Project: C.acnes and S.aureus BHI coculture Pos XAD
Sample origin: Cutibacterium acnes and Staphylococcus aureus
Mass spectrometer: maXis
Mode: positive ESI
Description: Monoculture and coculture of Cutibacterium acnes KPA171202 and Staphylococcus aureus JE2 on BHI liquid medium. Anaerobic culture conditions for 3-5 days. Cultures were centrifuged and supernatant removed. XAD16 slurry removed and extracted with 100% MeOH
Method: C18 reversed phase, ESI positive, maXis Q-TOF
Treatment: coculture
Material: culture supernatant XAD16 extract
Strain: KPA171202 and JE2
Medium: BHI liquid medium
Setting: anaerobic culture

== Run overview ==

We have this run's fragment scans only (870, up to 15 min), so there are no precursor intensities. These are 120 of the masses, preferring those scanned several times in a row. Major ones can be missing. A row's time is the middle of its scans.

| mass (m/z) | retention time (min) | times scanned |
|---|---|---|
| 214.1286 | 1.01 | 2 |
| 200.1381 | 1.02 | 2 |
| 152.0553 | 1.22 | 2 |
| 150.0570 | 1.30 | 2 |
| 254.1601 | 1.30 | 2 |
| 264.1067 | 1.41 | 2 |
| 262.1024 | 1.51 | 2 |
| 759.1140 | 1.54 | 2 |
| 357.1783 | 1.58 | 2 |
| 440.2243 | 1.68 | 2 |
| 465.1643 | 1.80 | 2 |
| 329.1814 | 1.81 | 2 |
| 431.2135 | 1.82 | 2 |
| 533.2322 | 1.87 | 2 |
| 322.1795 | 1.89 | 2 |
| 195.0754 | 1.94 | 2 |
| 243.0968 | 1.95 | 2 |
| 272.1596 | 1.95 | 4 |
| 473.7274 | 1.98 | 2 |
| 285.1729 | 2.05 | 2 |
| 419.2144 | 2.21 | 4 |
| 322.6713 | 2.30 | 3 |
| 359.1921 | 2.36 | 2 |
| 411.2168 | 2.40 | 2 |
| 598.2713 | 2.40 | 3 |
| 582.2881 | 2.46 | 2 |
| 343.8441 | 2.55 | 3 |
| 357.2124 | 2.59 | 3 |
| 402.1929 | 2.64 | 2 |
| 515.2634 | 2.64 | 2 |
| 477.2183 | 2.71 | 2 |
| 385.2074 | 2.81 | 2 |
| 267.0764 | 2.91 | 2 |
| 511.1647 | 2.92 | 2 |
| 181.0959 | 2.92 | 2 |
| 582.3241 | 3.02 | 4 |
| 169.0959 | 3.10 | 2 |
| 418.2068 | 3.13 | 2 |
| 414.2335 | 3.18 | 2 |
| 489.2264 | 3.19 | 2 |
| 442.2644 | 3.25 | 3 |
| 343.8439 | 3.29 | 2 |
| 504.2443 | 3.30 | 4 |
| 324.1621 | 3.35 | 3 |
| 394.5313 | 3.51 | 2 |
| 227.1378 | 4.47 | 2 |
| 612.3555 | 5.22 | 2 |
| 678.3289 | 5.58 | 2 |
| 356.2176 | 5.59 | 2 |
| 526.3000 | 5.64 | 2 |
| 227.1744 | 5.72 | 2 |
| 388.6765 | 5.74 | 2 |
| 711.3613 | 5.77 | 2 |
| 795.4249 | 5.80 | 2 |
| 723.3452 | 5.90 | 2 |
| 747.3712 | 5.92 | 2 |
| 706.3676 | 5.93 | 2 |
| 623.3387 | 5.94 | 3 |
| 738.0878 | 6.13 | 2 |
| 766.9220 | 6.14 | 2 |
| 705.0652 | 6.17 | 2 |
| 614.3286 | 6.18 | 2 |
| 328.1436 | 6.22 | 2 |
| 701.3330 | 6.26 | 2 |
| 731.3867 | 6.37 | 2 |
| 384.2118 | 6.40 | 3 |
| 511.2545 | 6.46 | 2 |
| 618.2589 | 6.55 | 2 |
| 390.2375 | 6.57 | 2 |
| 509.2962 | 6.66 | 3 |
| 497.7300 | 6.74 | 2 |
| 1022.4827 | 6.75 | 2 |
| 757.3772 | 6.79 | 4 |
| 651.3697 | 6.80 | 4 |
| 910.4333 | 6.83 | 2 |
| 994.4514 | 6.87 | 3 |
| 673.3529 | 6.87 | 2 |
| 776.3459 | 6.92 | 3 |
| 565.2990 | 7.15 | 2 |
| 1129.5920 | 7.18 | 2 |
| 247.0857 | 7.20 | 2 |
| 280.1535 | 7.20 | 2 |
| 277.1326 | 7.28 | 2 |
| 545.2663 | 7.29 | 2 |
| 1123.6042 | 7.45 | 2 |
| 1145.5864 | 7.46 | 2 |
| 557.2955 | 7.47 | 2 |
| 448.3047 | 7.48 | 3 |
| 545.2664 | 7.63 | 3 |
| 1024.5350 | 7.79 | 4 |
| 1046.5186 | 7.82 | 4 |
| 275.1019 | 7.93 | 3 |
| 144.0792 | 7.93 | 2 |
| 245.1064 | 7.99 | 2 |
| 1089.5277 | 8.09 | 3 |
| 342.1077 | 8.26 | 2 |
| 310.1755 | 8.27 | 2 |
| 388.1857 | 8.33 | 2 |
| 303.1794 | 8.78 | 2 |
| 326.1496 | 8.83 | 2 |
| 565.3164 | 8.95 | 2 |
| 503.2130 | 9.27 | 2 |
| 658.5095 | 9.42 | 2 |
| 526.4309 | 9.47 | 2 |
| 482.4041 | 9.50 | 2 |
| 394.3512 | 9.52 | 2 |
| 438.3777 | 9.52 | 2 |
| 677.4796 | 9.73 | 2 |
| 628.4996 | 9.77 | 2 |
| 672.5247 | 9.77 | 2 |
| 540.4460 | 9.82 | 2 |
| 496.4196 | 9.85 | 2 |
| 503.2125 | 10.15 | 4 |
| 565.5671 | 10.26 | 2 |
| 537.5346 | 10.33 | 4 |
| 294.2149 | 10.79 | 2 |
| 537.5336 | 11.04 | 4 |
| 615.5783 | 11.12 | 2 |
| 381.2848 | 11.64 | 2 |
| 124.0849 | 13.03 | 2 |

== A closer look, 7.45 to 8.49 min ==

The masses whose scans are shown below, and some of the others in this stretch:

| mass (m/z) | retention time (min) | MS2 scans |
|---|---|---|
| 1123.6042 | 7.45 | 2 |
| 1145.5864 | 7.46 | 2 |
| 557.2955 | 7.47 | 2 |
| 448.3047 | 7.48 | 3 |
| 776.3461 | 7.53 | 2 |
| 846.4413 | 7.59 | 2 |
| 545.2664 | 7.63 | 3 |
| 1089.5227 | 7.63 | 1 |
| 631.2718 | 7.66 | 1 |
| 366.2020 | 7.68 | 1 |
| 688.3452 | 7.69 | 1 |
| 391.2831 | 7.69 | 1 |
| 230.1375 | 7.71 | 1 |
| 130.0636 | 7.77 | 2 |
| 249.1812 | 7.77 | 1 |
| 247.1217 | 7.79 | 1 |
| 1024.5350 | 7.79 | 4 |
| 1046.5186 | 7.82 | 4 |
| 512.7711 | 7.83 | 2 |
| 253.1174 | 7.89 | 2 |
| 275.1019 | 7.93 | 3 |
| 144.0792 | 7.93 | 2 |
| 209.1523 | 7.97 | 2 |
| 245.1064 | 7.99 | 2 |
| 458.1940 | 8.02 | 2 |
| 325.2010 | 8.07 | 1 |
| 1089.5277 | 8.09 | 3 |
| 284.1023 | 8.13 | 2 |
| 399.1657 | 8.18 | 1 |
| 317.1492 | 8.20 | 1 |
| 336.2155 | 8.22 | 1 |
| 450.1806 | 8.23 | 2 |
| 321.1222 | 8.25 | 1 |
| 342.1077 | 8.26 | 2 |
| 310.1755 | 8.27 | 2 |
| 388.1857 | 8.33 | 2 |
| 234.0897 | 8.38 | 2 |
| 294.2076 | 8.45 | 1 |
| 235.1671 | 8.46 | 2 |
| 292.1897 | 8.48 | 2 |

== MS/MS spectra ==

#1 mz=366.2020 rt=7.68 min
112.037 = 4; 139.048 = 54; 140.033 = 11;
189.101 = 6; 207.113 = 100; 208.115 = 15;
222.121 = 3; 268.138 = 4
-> Likely formula C18H27N3O5 ([M+H]+, ion C18H28N3O5+).

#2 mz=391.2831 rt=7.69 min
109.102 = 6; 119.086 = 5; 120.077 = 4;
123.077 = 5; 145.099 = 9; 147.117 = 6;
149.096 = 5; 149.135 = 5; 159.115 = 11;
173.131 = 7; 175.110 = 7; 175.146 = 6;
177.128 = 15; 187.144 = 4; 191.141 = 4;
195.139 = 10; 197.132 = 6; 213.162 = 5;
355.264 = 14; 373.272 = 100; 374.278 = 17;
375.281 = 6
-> Composition C24H39O4+; not identified further. This scan alone may not settle the call.

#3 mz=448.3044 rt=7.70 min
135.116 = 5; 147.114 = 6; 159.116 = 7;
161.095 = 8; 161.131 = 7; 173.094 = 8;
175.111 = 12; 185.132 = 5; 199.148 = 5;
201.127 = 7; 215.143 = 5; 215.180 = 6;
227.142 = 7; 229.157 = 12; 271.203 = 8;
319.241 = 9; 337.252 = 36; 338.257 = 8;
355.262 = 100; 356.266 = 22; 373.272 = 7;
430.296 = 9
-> Tentative composition C26H42NO5+. This ion alone may not settle the call.

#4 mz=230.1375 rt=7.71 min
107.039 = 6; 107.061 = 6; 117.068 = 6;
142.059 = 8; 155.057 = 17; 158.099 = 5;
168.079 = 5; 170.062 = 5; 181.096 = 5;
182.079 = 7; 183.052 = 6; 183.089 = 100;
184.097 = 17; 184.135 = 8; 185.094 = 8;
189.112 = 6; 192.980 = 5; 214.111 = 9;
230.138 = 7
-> Tentative composition C11H20NO4+. This scan alone may not settle the call.

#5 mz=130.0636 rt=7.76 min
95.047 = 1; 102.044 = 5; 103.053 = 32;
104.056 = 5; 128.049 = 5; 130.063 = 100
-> Losses from the precursor: HCN to 103.053. Small ions: 128.049 C9H6N+, 103.053 C8H7+.

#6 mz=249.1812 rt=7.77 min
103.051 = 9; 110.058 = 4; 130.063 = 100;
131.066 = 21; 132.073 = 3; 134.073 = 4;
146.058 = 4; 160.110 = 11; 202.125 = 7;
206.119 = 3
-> No confident match or formula.

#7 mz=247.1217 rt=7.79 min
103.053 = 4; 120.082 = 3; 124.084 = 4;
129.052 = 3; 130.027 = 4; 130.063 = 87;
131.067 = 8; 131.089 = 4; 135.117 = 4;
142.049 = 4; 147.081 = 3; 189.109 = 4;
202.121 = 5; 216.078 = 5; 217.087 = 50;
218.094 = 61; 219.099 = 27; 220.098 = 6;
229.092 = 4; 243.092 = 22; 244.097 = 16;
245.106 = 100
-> Tentative composition C17H15N2+.
Peak assignments:
- 130.063: C9H8N+
- 216.078: C16H10N+ loss of CH5N
- 217.087: C16H11N+•
- 218.094: C16H12N+ loss of CH3N

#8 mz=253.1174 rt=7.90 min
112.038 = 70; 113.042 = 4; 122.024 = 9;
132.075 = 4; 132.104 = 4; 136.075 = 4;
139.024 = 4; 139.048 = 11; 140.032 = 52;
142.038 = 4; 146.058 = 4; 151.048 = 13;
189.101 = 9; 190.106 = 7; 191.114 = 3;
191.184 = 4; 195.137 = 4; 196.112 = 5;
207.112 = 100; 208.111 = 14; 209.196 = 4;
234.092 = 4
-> Small ions: 140.032 C6H6NO3+, 112.038 C5H6NO2+.

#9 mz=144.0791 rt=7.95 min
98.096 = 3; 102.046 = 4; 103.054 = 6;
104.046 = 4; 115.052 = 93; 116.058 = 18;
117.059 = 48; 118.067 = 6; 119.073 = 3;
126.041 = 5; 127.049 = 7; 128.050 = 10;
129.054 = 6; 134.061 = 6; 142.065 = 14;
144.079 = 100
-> Small ions: 129.054 C6H9O3+, 115.052 C9H7+.

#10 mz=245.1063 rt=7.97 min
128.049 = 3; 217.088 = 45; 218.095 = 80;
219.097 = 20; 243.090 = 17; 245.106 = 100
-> Composition C17H13N2+; not identified further. This scan alone may not settle the call.

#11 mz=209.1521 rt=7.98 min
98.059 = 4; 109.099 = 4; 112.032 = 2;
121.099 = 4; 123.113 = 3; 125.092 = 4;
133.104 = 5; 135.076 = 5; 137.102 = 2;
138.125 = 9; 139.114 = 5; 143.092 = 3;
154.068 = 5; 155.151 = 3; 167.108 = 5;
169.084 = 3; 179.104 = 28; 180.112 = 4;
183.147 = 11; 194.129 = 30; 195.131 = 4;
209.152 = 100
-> Composition C13H21O2+; not identified further. This scan alone may not settle the call.
Possible structures for C13H20O2 [M+H]+ (probability):
- CC(=O)C=CC12OC1(C)CCCC2(C)C 0.22
- 2,6-ditert-butylpyran-4-one, CC(C)(C)c1cc(=O)cc(C(C)(C)C)o1 0.07
- 2-ethyl-3,5-dimethyl-6-(2-methylpropyl)pyran-4-one, CCc1oc(CC(C)C)c(C)c(=O)c1C 0.03
- none of these 0.68
Peak assignments:
- 109.099: C8H13+
- 121.099: C9H13+ loss of C4H8O2
- 179.104: C11H15O2+ loss of C2H6
- 180.112: C11H16O2+•
- 194.129: C12H18O2+•
- 209.152: precursor

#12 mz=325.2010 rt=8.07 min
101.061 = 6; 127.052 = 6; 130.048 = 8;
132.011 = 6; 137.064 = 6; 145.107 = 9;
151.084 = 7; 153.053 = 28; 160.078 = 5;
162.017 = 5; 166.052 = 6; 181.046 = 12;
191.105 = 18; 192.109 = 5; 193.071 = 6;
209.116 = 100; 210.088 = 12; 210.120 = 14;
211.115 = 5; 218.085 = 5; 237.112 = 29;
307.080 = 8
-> Tentative composition C18H29O5+. This scan alone may not settle the call.

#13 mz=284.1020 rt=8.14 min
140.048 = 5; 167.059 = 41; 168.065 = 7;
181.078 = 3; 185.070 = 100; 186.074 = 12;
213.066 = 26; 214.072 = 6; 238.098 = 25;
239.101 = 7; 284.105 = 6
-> Composition C15H14N3O3+; not identified further. This scan alone may not settle the call.

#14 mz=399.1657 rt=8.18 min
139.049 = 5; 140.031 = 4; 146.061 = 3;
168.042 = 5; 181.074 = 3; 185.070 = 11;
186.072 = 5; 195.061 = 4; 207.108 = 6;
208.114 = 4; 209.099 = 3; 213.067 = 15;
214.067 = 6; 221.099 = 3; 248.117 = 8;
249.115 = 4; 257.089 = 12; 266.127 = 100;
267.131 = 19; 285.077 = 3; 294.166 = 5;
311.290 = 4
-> Likely formula C20H22N4O5 ([M+H]+, ion C20H23N4O5+). This scan alone may not settle the call.
Possible structures for C20H22N4O5 [M+H]+ (probability):
- CC(C)C(NC(=O)c1cc2c(cn1)[nH]c1ccccc12)C(=O)NC(CO)C(=O)O (in silico) 0.18
- none of these 0.82
Peak assignments:
- 139.049: C6H7N2O2+
- 185.070: C11H9N2O+
- 213.067: C17H9+
- 257.089: C14H13N2O3+
- 266.127: C16H16N3O+

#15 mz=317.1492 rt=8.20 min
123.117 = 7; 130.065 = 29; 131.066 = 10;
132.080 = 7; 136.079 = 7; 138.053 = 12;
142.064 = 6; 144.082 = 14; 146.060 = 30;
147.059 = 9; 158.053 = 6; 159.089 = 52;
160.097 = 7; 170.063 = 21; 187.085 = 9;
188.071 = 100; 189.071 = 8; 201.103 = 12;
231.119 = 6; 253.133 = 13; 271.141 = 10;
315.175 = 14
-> Composition C17H21N2O4+; not identified further. This scan alone may not settle the call.

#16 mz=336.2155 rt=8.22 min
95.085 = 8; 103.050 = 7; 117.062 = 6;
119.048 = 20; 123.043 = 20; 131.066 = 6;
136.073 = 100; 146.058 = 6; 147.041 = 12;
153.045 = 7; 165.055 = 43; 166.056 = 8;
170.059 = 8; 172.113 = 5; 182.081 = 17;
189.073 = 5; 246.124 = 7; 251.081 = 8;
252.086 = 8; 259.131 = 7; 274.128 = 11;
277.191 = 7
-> Tentatively C10:0 N-Acyl Tyrosine, CCCCCCCCCC(=O)NC(Cc1ccc(O)cc1)C(=O)O or a related isomer (C19H29NO4, [M+H]+). This scan alone may not settle the call.
Possible structures for C19H29NO4 [M+H]+ (probability):
- C10:0 N-Acyl Tyrosine, CCCCCCCCCC(=O)NC(Cc1ccc(O)cc1)C(=O)O 0.39
- none of these 0.61
Peak assignments:
- 95.085: C7H11+
- 119.048: C8H7O+
- 123.043: C7H7O2+
- 146.058: C9H8NO+
- 165.055: C12H7N+•
- 170.059: C11H8NO+
- 259.131: C16H19O3+

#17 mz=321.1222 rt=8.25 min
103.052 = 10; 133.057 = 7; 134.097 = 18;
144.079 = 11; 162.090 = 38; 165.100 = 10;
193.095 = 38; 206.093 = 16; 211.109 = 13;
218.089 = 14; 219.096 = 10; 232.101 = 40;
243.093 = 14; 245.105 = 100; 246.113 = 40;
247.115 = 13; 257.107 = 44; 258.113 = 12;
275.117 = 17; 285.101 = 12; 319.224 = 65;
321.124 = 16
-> Likely formula C19H16N2O3 ([M+H]+, ion C19H17N2O3+).

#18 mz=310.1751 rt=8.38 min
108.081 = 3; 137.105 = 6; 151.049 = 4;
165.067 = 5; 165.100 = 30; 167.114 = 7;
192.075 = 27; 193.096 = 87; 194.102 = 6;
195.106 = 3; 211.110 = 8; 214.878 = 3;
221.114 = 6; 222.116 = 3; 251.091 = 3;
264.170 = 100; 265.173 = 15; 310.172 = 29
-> Likely formula C15H23N3O4 ([M+H]+, ion C15H24N3O4+). Class: Carboxylic acids and derivatives. This scan alone may not settle the call.
Peak assignments:
- 137.105: C8H13N2+
- 151.049: C7H7N2O2+
- 165.100: C9H13N2O+
- 192.075: C9H10N3O2+
- 193.096: C10H13N2O2+
- 221.114: C13H17O3+ loss of C2H7N3O
- 310.172: precursor

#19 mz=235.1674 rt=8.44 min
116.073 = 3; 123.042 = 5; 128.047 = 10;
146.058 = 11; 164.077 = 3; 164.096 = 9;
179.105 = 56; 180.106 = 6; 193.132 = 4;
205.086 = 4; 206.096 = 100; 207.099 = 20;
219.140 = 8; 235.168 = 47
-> Tentative composition C15H23O2+.

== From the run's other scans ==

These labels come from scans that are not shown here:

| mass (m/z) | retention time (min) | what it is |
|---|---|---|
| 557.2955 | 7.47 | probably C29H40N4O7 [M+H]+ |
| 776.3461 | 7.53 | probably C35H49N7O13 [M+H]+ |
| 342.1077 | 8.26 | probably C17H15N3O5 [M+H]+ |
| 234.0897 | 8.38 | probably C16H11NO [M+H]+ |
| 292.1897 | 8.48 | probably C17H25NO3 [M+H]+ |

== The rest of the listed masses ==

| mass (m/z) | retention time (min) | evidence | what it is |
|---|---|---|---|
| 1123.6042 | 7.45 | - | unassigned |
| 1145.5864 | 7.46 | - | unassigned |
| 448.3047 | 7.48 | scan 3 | tentatively C26H42NO5+ |
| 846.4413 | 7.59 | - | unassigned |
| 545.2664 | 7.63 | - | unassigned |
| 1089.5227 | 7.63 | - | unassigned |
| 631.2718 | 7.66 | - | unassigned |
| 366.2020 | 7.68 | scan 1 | probably C18H27N3O5 [M+H]+ |
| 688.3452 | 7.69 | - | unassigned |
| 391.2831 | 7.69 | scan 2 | probably C24H39O4+ |
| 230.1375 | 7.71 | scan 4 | tentatively C11H20NO4+ |
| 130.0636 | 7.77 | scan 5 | unassigned |
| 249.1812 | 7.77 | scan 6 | unassigned |
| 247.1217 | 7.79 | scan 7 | tentatively C17H15N2+ |
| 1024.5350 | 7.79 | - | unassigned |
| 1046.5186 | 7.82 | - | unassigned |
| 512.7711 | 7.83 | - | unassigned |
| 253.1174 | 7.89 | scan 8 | unassigned |
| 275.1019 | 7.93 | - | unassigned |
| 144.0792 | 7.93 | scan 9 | unassigned |
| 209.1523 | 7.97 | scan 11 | probably C13H21O2+ |
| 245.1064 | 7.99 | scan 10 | probably C17H13N2+ |
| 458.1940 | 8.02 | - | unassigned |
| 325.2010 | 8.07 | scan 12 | tentatively C18H29O5+ |
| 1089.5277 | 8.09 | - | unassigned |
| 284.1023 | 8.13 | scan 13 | probably C15H14N3O3+ |
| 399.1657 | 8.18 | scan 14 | probably C20H22N4O5 [M+H]+ |
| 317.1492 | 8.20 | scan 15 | probably C17H21N2O4+ |
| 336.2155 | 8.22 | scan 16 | tentatively C10:0 N-Acyl Tyrosine or an isomer, C19H29NO4 [M+H]+ |
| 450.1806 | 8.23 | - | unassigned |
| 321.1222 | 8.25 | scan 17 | probably C19H16N2O3 [M+H]+ |
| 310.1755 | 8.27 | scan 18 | probably C15H23N3O4 [M+H]+ |
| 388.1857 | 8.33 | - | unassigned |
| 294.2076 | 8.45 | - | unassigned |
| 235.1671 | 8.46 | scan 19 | tentatively C15H23O2+ |